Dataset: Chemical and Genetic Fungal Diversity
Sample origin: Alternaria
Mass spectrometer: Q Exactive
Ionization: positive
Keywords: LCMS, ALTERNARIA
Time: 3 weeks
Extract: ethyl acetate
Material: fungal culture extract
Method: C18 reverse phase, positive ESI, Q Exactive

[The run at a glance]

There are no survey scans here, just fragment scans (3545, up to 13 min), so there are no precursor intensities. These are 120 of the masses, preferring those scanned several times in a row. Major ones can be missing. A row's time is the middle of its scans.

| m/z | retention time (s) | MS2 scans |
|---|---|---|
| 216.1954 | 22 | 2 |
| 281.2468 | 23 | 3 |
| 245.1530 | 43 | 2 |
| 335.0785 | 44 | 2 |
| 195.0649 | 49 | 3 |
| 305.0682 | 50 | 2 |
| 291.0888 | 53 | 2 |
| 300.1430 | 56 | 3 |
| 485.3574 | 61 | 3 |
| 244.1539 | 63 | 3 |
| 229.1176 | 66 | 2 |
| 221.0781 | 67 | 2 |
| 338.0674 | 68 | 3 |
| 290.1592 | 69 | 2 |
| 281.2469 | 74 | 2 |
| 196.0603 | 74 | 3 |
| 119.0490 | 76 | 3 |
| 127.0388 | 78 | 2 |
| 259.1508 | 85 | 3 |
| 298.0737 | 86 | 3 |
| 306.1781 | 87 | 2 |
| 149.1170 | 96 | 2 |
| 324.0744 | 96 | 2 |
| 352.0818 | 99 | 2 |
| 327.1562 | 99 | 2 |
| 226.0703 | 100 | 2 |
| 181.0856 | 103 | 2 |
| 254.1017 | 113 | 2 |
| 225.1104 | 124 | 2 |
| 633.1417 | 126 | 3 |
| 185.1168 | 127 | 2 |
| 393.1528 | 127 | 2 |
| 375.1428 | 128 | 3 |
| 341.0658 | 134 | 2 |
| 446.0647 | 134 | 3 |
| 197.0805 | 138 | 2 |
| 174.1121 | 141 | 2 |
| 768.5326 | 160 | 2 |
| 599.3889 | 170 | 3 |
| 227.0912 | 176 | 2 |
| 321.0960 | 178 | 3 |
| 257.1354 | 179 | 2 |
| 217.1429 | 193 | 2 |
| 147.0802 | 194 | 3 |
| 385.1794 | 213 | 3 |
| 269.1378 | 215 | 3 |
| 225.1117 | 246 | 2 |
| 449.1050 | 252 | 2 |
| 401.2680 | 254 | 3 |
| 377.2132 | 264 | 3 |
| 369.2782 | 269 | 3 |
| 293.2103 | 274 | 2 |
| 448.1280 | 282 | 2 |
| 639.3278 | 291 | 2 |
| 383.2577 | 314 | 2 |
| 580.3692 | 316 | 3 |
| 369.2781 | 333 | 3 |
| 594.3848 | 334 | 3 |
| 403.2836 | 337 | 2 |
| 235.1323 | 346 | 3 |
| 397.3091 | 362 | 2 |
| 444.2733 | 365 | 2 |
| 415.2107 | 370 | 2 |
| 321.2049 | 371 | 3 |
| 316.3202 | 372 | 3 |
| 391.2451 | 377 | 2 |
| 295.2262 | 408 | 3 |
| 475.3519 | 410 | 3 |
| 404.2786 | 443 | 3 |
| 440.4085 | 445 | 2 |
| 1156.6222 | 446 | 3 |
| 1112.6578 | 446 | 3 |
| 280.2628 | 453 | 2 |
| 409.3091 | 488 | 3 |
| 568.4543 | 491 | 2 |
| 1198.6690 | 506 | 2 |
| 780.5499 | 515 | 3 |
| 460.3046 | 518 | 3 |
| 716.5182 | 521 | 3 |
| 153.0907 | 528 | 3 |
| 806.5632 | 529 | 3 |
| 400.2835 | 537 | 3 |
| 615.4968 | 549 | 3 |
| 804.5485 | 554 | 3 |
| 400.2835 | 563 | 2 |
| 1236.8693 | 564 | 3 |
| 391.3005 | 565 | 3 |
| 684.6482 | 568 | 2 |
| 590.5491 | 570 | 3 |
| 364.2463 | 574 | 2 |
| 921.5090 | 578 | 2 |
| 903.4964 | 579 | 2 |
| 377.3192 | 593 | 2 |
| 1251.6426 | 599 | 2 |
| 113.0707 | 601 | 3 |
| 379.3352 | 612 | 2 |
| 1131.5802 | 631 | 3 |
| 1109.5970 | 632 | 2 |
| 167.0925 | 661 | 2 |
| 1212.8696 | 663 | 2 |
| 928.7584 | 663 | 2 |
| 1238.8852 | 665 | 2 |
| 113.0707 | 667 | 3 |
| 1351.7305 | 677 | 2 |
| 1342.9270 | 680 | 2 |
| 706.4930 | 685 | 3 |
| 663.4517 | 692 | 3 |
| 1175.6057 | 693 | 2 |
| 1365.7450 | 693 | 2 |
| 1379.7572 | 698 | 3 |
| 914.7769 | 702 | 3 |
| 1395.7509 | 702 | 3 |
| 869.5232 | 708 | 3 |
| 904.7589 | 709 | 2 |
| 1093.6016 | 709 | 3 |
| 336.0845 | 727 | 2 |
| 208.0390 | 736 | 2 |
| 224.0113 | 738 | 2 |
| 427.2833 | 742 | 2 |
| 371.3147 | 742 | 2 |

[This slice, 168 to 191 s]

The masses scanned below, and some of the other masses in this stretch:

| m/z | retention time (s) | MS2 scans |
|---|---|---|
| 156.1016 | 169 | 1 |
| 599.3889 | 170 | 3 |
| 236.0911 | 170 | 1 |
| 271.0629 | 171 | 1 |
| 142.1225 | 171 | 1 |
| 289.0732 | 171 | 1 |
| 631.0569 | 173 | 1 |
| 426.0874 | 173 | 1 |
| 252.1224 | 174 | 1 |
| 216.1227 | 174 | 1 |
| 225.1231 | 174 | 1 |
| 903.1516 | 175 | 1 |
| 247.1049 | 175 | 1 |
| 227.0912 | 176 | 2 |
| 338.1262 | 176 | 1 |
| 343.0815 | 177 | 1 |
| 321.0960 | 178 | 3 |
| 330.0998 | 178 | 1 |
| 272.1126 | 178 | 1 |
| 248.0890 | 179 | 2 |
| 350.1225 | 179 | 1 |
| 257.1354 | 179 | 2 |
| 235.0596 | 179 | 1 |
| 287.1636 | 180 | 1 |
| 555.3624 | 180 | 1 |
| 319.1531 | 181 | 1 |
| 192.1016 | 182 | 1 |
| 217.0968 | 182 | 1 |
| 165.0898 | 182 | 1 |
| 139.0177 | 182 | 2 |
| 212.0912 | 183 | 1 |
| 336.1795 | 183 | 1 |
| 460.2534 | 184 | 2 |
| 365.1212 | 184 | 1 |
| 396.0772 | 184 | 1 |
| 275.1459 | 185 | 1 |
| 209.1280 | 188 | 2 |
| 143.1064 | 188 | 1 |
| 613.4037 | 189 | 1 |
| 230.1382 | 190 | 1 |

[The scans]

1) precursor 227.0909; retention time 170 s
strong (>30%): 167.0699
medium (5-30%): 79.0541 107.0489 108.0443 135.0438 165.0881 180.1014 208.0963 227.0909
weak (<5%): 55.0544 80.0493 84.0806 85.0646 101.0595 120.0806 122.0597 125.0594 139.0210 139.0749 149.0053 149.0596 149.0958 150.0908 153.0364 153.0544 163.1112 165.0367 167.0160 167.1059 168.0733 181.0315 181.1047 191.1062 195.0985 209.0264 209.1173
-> Likely formula C11H14O5 ([M+H]+, ion C11H15O5+). Estimated probability 0.88.
Annotated peaks:
- 79.0541 = C6H7+ (loss of C5H8O5)
- 101.0595 = C5H9O2+ (loss of C6H6O3)
- 107.0489 = C7H7O+ (loss of C4H8O4)
- 135.0438 = C8H7O2+ (loss of C3H8O3)
- 167.0699 = C9H11O3+ (loss of C2H4O2)
- 227.0909 = C11H15O5+ (precursor)

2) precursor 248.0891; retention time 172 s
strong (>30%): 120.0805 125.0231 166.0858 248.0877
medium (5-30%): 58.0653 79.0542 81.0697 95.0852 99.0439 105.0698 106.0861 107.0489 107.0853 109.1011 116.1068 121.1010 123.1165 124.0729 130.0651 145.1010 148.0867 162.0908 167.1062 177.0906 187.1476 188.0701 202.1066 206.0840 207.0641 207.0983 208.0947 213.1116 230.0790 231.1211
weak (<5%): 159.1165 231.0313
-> Likely formula C11H15NO4 ([M+Na]+, ion C11H15NNaO4+). Estimated probability 0.78.
Annotated peaks:
- 58.0653 = C3H8N+ (loss of C8H7NaO4)
- 79.0542 = C6H7+ (loss of C5H8NNaO4)
- 81.0697 = C6H9+ (loss of C5H6NNaO4)
- 95.0852 = C7H11+ (loss of C4H4NNaO4)
- 99.0439 = C5H7O2+ (loss of C6H8NNaO2)
- 105.0698 = C8H9+ (loss of C3H6NNaO4)
- 106.0861 = C4H12NO2+ (loss of C7H3NaO2)
- 107.0489 = C7H7O+ (loss of C4H8NNaO3)
- 107.0853 = C8H11+ (loss of C3H4NNaO4)
- 109.1011 = C8H13+ (loss of C3H2NNaO4)
- 120.0805 = C8H10N+ (loss of C3H5NaO4)
- 121.1010 = C9H13+ (loss of C2H2NNaO4)
- 123.1165 = C9H15+ (loss of C2NNaO4)
- 124.0729 = C5H11NNaO+ (loss of C6H4O3)
- 125.0231 = C6H5O3+ (loss of C5H10NNaO)
- 130.0651 = C9H8N+
- 162.0908 = C10H12NO+ (loss of CH3NaO3)
- 166.0858 = C9H12NO2+ (loss of C2H3NaO2)
- 167.1062 = C10H15O2+ (loss of CNNaO2)
- 177.0906 = C11H13O2+ (loss of H2NNaO2)
- 188.0701 = C11H10NO2+
- 207.0641 = C11H11O4+
- 230.0790 = C11H13NNaO3+ (loss of H2O)
- 248.0877 = C11H15NNaO4+ (precursor)

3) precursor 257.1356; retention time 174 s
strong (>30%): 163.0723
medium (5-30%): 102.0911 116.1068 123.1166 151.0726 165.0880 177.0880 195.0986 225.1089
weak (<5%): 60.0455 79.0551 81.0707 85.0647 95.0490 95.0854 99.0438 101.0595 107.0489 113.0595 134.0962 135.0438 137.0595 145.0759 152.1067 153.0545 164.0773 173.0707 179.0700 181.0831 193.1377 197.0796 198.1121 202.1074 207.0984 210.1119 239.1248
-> Losses from the precursor: CH4O to 225.1089. By mass alone: 116.1068 C6H14NO+, 102.0911 C5H12NO+. Tentative formulas, best first: C11H22NaO5+ 0.09.

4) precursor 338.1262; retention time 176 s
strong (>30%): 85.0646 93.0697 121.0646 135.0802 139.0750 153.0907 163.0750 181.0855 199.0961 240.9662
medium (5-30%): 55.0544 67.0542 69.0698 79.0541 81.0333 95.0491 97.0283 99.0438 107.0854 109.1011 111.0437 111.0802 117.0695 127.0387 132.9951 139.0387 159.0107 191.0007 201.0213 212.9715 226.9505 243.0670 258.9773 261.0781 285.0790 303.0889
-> Likely formula C13H20O7S ([M+NH4]+, ion C13H24NO7S+). Estimated probability 0.98.
Annotated peaks:
- 55.0544 = C4H7+
- 67.0542 = C5H7+
- 69.0698 = C5H9+
- 79.0541 = C6H7+
- 81.0333 = C5H5O+
- 85.0646 = C5H9O+
- 93.0697 = C7H9+
- 95.0491 = C6H7O+
- 97.0283 = C5H5O2+
- 99.0438 = C5H7O2+
- 107.0854 = C8H11+
- 109.1011 = C8H13+
- 111.0437 = C6H7O2+
- 111.0802 = C7H11O+
- 117.0695 = C9H9+
- 121.0646 = C8H9O+
- 127.0387 = C6H7O3+
- 132.9951 = C4H5O3S+
- 135.0802 = C9H11O+
- 139.0387 = C7H7O3+
- 139.0750 = C8H11O2+ (loss of C5H13NO5S)
- 153.0907 = C9H13O2+ (loss of C4H11NO5S)
- 159.0107 = C6H7O3S+ (loss of C7H17NO4)
- 163.0750 = C10H11O2+
- 181.0855 = C10H13O3+
- 191.0007 = C6H7O5S+ (loss of C7H17NO2)
- 199.0961 = C10H15O4+ (loss of C3H9NO3S)
- 261.0781 = C11H17O5S+ (loss of C2H7NO2)
- 285.0790 = C13H17O5S+ (loss of 2 H2O + NH3)
- 303.0889 = C13H19O6S+ (loss of H2O + NH3)

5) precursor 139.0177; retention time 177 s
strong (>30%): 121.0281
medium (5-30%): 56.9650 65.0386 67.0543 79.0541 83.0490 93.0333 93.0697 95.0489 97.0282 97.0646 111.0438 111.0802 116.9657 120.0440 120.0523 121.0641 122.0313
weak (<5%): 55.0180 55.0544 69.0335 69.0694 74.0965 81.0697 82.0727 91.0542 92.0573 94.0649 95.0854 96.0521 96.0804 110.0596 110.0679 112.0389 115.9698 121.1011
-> By mass alone: 65.0386 C5H5+.

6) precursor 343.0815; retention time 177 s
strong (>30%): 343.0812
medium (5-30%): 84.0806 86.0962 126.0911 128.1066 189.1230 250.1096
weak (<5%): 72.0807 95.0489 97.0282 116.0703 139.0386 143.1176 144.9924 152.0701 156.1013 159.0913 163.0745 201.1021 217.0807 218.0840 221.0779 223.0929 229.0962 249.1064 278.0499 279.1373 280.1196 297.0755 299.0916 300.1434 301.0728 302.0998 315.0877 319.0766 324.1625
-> Appears at about the same time as scan 4, and together they fit one molecule, C13H20O7S, as [M+NH4]+ there and [M+Na]+ here. Without that clue: Losses from the precursor: CO2 to 299.0916, CH2O2 to 297.0755. By mass alone: 159.0913 C10H11N2+, 156.1013 C8H14NO2+, 152.0701 C8H10NO2+, 143.1176 C7H15N2O+, 139.0386 C7H7O3+, 128.1066 C7H14NO+, 126.0911 C7H12NO+, 116.0703 C5H10NO2+, 97.0282 C5H5O2+, 95.0489 C6H7O+, 86.0962 C5H12N+, 84.0806 C5H10N+, 72.0807 C4H10N+. Commonly read as 86.0962 (leucine or isoleucine immonium), 84.0806 (lysine or pipecolate immonium), though other structures fit.

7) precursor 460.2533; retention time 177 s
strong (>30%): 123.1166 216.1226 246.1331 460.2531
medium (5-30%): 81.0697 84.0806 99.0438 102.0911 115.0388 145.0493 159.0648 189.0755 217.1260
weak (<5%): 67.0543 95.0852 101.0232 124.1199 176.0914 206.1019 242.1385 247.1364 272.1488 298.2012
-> Ion formula probably C22H38NO9+. Estimated probability 0.87.
Annotated peaks:
- 81.0697 = C6H9+
- 84.0806 = C5H10N+
- 99.0438 = C5H7O2+
- 101.0232 = C4H5O3+
- 102.0911 = C5H12NO+
- 115.0388 = C5H7O3+
- 123.1166 = C9H15+
- 145.0493 = C6H9O4+
- 159.0648 = C7H11O4+
- 176.0914 = C7H14NO4+
- 189.0755 = C8H13O5+
- 216.1226 = C10H18NO4+
- 242.1385 = C12H20NO4+
- 246.1331 = C11H20NO5+
- 460.2531 = C22H38NO9+ (precursor)

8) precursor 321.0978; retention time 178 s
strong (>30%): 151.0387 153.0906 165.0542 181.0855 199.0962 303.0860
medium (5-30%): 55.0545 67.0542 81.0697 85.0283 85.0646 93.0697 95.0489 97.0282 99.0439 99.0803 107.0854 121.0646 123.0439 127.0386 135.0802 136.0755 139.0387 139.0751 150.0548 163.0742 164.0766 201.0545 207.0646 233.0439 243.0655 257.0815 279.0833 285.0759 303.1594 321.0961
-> Ion formula probably C16H17O7+. Estimated probability 0.77.
Annotated peaks:
- 55.0545 = C4H7+
- 67.0542 = C5H7+
- 81.0697 = C6H9+
- 85.0283 = C4H5O2+
- 85.0646 = C5H9O+
- 93.0697 = C7H9+
- 95.0489 = C6H7O+
- 97.0282 = C5H5O2+
- 99.0439 = C5H7O2+
- 99.0803 = C6H11O+
- 107.0854 = C8H11+
- 121.0646 = C8H9O+
- 123.0439 = C7H7O2+ (loss of C9H10O5)
- 127.0386 = C6H7O3+ (loss of C10H10O4)
- 135.0802 = C9H11O+ (loss of C7H6O6)
- 139.0387 = C7H7O3+ (loss of C9H10O4)
- 139.0751 = C8H11O2+ (loss of C8H6O5)
- 151.0387 = C8H7O3+ (loss of C8H10O4)
- 153.0906 = C9H13O2+ (loss of C7H4O5)
- 163.0742 = C10H11O2+ (loss of C6H6O5)
- 165.0542 = C9H9O3+ (loss of C7H8O4)
- 181.0855 = C10H13O3+ (loss of C6H4O4)
- 201.0545 = C12H9O3+ (loss of C4H8O4)
- 207.0646 = C11H11O4+ (loss of C5H6O3)
- 233.0439 = C12H9O5+ (loss of C4H8O2)
- 243.0655 = C14H11O4+ (loss of C2H6O3)
- 285.0759 = C16H13O5+ (loss of 2 H2O)
- 303.0860 = C16H15O6+ (loss of H2O)
- 321.0961 = C16H17O7+ (precursor)

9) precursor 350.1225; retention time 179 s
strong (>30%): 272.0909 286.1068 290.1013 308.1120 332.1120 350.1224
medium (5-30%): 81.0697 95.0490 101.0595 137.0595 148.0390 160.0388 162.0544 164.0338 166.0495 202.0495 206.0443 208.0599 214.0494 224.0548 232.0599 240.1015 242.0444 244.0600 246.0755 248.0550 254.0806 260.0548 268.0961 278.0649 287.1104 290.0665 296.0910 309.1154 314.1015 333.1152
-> Likely formula C17H19NO7 ([M+H]+, ion C17H20NO7+). Estimated probability 0.95.
Annotated peaks:
- 81.0697 = C6H9+
- 95.0490 = C6H7O+
- 101.0595 = C5H9O2+
- 137.0595 = C8H9O2+
- 148.0390 = C8H6NO2+
- 160.0388 = C9H6NO2+ (loss of C8H14O5)
- 162.0544 = C9H8NO2+ (loss of C8H12O5)
- 164.0338 = C8H6NO3+ (loss of C9H14O4)
- 166.0495 = C8H8NO3+ (loss of C9H12O4)
- 202.0495 = C11H8NO3+ (loss of C6H12O4)
- 206.0443 = C10H8NO4+ (loss of C7H12O3)
- 208.0599 = C10H10NO4+ (loss of C7H10O3)
- 214.0494 = C12H8NO3+ (loss of C5H12O4)
- 224.0548 = C10H10NO5+ (loss of C7H10O2)
- 232.0599 = C12H10NO4+ (loss of C5H10O3)
- 240.1015 = C15H14NO2+ (loss of C2H6O5)
- 244.0600 = C13H10NO4+ (loss of C4H10O3)
- 246.0755 = C13H12NO4+ (loss of C4H8O3)
- 248.0550 = C12H10NO5+ (loss of C5H10O2)
- 254.0806 = C15H12NO3+
- 260.0548 = C13H10NO5+ (loss of C4H10O2)
- 268.0961 = C16H14NO3+
- 272.0909 = C15H14NO4+ (loss of C2H6O3)
- 278.0649 = C13H12NO6+ (loss of C4H8O)
- 286.1068 = C16H16NO4+ (loss of CH2O2 + H2O)
- 290.0665 = C14H12NO6+ (loss of C3H8O)
- 290.1013 = C15H16NO5+ (loss of C2H4O2)
- 296.0910 = C17H14NO4+ (loss of 3 H2O)
- 308.1120 = C15H18NO6+ (loss of C2H2O)
- 314.1015 = C17H16NO5+ (loss of 2 H2O)
- 332.1120 = C17H18NO6+ (loss of H2O)
- 350.1224 = C17H20NO7+ (precursor)

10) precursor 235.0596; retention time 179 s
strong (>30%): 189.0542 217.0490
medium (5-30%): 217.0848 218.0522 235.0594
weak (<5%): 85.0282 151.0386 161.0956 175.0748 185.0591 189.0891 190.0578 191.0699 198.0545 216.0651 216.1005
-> Likely formula C12H10O5 ([M+H]+, ion C12H11O5+). Estimated probability 0.94.
Annotated peaks:
- 189.0542 = C11H9O3+ (loss of CH2O2)
- 217.0490 = C12H9O4+ (loss of H2O)
- 235.0594 = C12H11O5+ (precursor)
Candidates for C12H10O5 [M+H]+, with the chance of each:
- 0.12 Cc1cc(=O)c2c(CC(=O)O)cc(O)cc2o1
- 0.08 Anhydrobrazilic Acid, COc1ccc2c(=O)c(CC(=O)O)coc2c1
- 0.04 6-acetyl-5,7-dihydroxy-2-methylchromen-4-one, CC(=O)c1c(O)cc2oc(C)cc(=O)c2c1O
- 0.76 not listed

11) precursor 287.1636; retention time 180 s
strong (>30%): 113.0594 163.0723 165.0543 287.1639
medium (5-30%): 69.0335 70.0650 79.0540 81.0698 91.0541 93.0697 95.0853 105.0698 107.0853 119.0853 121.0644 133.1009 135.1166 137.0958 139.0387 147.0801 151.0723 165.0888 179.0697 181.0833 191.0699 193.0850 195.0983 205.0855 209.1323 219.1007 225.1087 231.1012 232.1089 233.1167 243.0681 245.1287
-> Ion formula probably C18H23O3+. Estimated probability 0.87.
Annotated peaks:
- 69.0335 = C4H5O+
- 79.0540 = C6H7+
- 81.0698 = C6H9+
- 91.0541 = C7H7+ (loss of C11H16O3)
- 93.0697 = C7H9+ (loss of C11H14O3)
- 95.0853 = C7H11+ (loss of C11H12O3)
- 105.0698 = C8H9+ (loss of C10H14O3)
- 107.0853 = C8H11+ (loss of C10H12O3)
- 113.0594 = C6H9O2+ (loss of C12H14O)
- 119.0853 = C9H11+ (loss of C9H12O3)
- 121.0644 = C8H9O+ (loss of C10H14O2)
- 133.1009 = C10H13+ (loss of C8H10O3)
- 135.1166 = C10H15+ (loss of C8H8O3)
- 137.0958 = C9H13O+ (loss of C9H10O2)
- 139.0387 = C7H7O3+ (loss of C11H16)
- 147.0801 = C10H11O+ (loss of C8H12O2)
- 165.0543 = C9H9O3+ (loss of C9H14)
- 179.0697 = C10H11O3+ (loss of C8H12)
- 191.0699 = C11H11O3+ (loss of C7H12)
- 193.0850 = C11H13O3+ (loss of C7H10)
- 205.0855 = C12H13O3+ (loss of C6H10)
- 209.1323 = C16H17+ (loss of C2H6O3)
- 219.1007 = C13H15O3+ (loss of C5H8)
- 231.1012 = C14H15O3+ (loss of C4H8)
- 232.1089 = C14H16O3+•
- 233.1167 = C14H17O3+ (loss of C4H6)
- 287.1639 = C18H23O3+ (precursor)

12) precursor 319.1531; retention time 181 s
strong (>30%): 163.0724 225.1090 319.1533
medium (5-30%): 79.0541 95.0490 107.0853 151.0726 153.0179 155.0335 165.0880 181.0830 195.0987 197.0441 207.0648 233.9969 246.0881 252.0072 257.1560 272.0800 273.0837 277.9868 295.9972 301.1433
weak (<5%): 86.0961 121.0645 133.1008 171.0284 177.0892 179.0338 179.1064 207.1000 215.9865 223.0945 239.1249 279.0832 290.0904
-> Ion formula probably C18H23O5+. Some main peaks are unassigned, so the spectrum may be mixed.

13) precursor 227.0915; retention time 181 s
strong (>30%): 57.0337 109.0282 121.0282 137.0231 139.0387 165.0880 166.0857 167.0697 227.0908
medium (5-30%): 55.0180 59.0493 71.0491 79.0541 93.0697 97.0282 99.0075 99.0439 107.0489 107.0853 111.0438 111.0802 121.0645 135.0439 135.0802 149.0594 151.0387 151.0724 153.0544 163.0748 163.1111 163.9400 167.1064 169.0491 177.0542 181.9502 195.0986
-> Likely formula C11H14O5 ([M+H]+, ion C11H15O5+). Estimated probability 0.82.
Annotated peaks:
- 55.0180 = C3H3O+ (loss of C8H12O4)
- 57.0337 = C3H5O+ (loss of C8H10O4)
- 59.0493 = C3H7O+ (loss of C8H8O4)
- 71.0491 = C4H7O+ (loss of C7H8O4)
- 79.0541 = C6H7+ (loss of C5H8O5)
- 93.0697 = C7H9+ (loss of C4H6O5)
- 97.0282 = C5H5O2+ (loss of C6H10O3)
- 99.0075 = C4H3O3+ (loss of C7H12O2)
- 99.0439 = C5H7O2+ (loss of C6H8O3)
- 107.0489 = C7H7O+ (loss of C4H8O4)
- 107.0853 = C8H11+ (loss of C3H4O5)
- 109.0282 = C6H5O2+ (loss of C5H10O3)
- 111.0438 = C6H7O2+ (loss of C5H8O3)
- 111.0802 = C7H11O+ (loss of C4H4O4)
- 121.0282 = C7H5O2+ (loss of C4H10O3)
- 121.0645 = C8H9O+ (loss of C3H6O4)
- 135.0439 = C8H7O2+ (loss of C3H8O3)
- 135.0802 = C9H11O+ (loss of C2H4O4)
- 137.0231 = C7H5O3+ (loss of C4H10O2)
- 139.0387 = C7H7O3+ (loss of C4H8O2)
- 149.0594 = C9H9O2+ (loss of C2H6O3)
- 151.0387 = C8H7O3+ (loss of C3H8O2)
- 153.0544 = C8H9O3+ (loss of C3H6O2)
- 163.0748 = C10H11O2+ (loss of CH2O2 + H2O)
- 167.0697 = C9H11O3+ (loss of C2H4O2)
- 169.0491 = C8H9O4+ (loss of C3H6O)
- 177.0542 = C10H9O3+
- 227.0908 = C11H15O5+ (precursor)
Candidates for C11H14O5 [M+H]+, with the chance of each:
- 0.19 Sarracenin, COC(=O)C1=COC2OC3CC1C2C(C)O3
- 0.06 COC(=O)C1=COC2OC3OC(C)CC2C13
- 0.03 (2'-oxodelitpyrone A, CCC(=O)C(O)c1c(OC)cc(=O)oc1C
- 0.72 not listed

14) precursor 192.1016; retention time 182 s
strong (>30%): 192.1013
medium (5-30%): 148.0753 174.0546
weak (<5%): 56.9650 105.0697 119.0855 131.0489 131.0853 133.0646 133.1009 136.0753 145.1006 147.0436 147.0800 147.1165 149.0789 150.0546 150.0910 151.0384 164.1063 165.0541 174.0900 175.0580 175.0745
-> Composition C11H14NO2+; not identified further. Estimated probability 1.00.
Annotated peaks:
- 105.0697 = C8H9+ (loss of C3H5NO2)
- 131.0489 = C9H7O+ (loss of C2H7NO)
- 131.0853 = C10H11+ (loss of CH3NO2)
- 133.1009 = C10H13+ (loss of CHNO2)
- 136.0753 = C8H10NO+ (loss of C3H4O)
- 148.0753 = C9H10NO+ (loss of C2H4O)
- 150.0910 = C9H12NO+ (loss of C2H2O)
- 164.1063 = C10H14NO+ (loss of CO)
- 174.0900 = C11H12NO+ (loss of H2O)
- 192.1013 = C11H14NO2+ (precursor)

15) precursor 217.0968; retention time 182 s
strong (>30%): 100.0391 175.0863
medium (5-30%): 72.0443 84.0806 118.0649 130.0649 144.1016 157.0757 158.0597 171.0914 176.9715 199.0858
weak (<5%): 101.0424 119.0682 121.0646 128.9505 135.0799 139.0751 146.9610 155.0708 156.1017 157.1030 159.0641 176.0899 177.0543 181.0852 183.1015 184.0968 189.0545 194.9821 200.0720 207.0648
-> Composition C12H13N2O2+; not identified further. Estimated probability 1.00. Likely class: Indoles and derivatives.
Annotated peaks:
- 72.0443 = C3H6NO+ (loss of C9H7NO)
- 100.0391 = C4H6NO2+ (loss of C8H7N)
- 118.0649 = C8H8N+ (loss of C4H5NO2)
- 130.0649 = C9H8N+ (loss of C3H5NO2)
- 157.0757 = C10H9N2+ (loss of C2H4O2)
- 158.0597 = C10H8NO+ (loss of C2H5NO)
- 171.0914 = C11H11N2+ (loss of CH2O2)
- 175.0863 = C10H11N2O+ (loss of C2H2O)
- 199.0858 = C12H11N2O+ (loss of H2O)

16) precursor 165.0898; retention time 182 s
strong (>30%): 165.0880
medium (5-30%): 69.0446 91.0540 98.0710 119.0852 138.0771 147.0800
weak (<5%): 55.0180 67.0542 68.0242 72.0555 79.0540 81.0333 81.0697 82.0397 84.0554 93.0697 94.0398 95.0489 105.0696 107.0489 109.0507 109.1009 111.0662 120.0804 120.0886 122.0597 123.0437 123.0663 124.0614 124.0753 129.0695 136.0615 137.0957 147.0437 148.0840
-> Losses from the precursor: H2O to 147.0800, CO to 137.0957, C3H6 to 123.0437, CH2O2 to 119.0852. By mass alone: 138.0771 C5H8N5+, 137.0957 C9H13O+, 136.0615 C5H6N5+, 124.0753 C7H10NO+, 123.0663 C5H7N4+, 123.0437 C7H7O2+, 122.0597 C7H8NO+, 120.0804 C8H10N+, 119.0852 C9H11+, 111.0662 C4H7N4+, 109.1009 C8H13+, 109.0507 C4H5N4+, 107.0489 C7H7O+, 105.0696 C8H9+, 98.0710 C4H8N3+, 95.0489 C6H7O+, 94.0398 C4H4N3+, 93.0697 C7H9+, 91.0540 C7H7+, 84.0554 C3H6N3+, 82.0397 C3H4N3+, 81.0697 C6H9+, 81.0333 C5H5O+, 79.0540 C6H7+, 72.0555 C2H6N3+, 68.0242 C2H2N3+, 67.0542 C5H7+, 55.0180 C3H3O+. Commonly read as 136.0615 (protonated adenine), 91.0540 (benzyl or tropylium), though other structures fit.

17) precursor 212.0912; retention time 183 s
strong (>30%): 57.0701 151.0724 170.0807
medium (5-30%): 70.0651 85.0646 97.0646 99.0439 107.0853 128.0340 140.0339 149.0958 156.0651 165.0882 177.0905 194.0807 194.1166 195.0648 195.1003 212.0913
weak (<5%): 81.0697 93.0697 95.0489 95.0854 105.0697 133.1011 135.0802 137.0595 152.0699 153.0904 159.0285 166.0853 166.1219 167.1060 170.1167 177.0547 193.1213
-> Composition C10H14NO4+; not identified further. Estimated probability 1.00.
Annotated peaks:
- 57.0701 = C4H9+ (loss of C6H5NO4)
- 70.0651 = C4H8N+ (loss of C6H6O4)
- 81.0697 = C6H9+ (loss of C4H5NO4)
- 85.0646 = C5H9O+ (loss of C5H5NO3)
- 93.0697 = C7H9+ (loss of C3H5NO4)
- 95.0854 = C7H11+ (loss of C3H3NO4)
- 97.0646 = C6H9O+ (loss of C4H5NO3)
- 99.0439 = C5H7O2+ (loss of C5H7NO2)
- 107.0853 = C8H11+ (loss of C2H3NO4)
- 128.0340 = C5H6NO3+ (loss of C5H8O)
- 135.0802 = C9H11O+ (loss of CH3NO3)
- 140.0339 = C6H6NO3+ (loss of C4H8O)
- 156.0651 = C7H10NO3+ (loss of C3H4O)
- 170.0807 = C8H12NO3+ (loss of C2H2O)
- 194.0807 = C10H12NO3+ (loss of H2O)
- 195.0648 = C10H11O4+ (loss of NH3)
- 212.0913 = C10H14NO4+ (precursor)

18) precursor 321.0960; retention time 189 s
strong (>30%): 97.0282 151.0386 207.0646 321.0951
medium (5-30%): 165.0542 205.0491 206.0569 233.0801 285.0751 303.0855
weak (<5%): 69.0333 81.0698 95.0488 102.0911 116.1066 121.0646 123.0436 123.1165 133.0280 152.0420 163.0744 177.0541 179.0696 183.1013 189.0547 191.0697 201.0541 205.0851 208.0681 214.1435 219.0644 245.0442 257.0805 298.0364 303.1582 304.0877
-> Likely formula C16H16O7 ([M+H]+, ion C16H17O7+). Estimated probability 0.87.
Annotated peaks:
- 97.0282 = C5H5O2+
- 151.0386 = C8H7O3+ (loss of C8H10O4)
- 165.0542 = C9H9O3+ (loss of C7H8O4)
- 205.0491 = C11H9O4+ (loss of C5H8O3)
- 205.0851 = C12H13O3+ (loss of C4H4O4)
- 207.0646 = C11H11O4+ (loss of C5H6O3)
- 233.0801 = C13H13O4+ (loss of C3H4O3)
- 285.0751 = C16H13O5+ (loss of 2 H2O)
- 303.0855 = C16H15O6+ (loss of H2O)
- 321.0951 = C16H17O7+ (precursor)

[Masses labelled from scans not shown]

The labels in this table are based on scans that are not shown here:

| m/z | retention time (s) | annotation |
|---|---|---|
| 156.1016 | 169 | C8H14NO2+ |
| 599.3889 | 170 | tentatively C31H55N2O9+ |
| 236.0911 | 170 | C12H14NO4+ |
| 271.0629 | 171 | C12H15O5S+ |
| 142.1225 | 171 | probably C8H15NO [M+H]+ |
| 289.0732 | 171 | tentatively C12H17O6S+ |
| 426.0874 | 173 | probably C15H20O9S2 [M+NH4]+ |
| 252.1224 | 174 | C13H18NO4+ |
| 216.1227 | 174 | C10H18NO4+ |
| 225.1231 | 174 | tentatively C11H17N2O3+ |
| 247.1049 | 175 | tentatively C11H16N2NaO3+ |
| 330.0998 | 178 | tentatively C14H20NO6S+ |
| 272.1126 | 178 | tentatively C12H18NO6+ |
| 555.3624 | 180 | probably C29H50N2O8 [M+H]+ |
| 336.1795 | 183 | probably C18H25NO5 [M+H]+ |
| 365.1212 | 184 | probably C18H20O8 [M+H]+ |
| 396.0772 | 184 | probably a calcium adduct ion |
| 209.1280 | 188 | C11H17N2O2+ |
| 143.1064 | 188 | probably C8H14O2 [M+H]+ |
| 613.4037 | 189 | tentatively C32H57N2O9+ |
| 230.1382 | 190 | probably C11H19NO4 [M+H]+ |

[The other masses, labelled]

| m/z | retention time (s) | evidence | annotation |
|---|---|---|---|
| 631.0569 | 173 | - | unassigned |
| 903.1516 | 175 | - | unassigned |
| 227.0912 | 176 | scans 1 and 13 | probably C11H14O5 [M+H]+ |
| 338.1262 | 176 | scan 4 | probably C13H20O7S [M+NH4]+ |
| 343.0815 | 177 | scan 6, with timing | probably [M+Na]+ of the molecule that gives 338.1262 (C13H20O7S) |
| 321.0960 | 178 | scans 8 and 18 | probably C16H16O7 [M+H]+ |
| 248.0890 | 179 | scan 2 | probably C11H15NO4 [M+Na]+ |
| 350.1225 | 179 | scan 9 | probably C17H19NO7 [M+H]+ |
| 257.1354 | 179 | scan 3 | unassigned |
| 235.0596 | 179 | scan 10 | probably C12H10O5 [M+H]+ |
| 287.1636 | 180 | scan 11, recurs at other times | tentatively C18H23O3+ (perhaps background, or a peak's tail) |
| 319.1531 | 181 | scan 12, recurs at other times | tentatively C18H23O5+ (the spectrum may be mixed) (perhaps background, or a peak's tail) |
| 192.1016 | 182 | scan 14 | C11H14NO2+ |
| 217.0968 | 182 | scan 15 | C12H13N2O2+ |
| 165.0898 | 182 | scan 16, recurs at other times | unassigned (perhaps background, or a peak's tail) |
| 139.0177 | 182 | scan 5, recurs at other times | unassigned (perhaps background, or a peak's tail) |
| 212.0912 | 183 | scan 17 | C10H14NO4+ |
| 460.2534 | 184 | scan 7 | tentatively C22H38NO9+ |
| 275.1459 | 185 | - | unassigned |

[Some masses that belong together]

- At 176 s, 2 masses probably come from one molecule, C13H20O7S: 338.1262 [M+NH4]+ and 343.0815 [M+Na]+.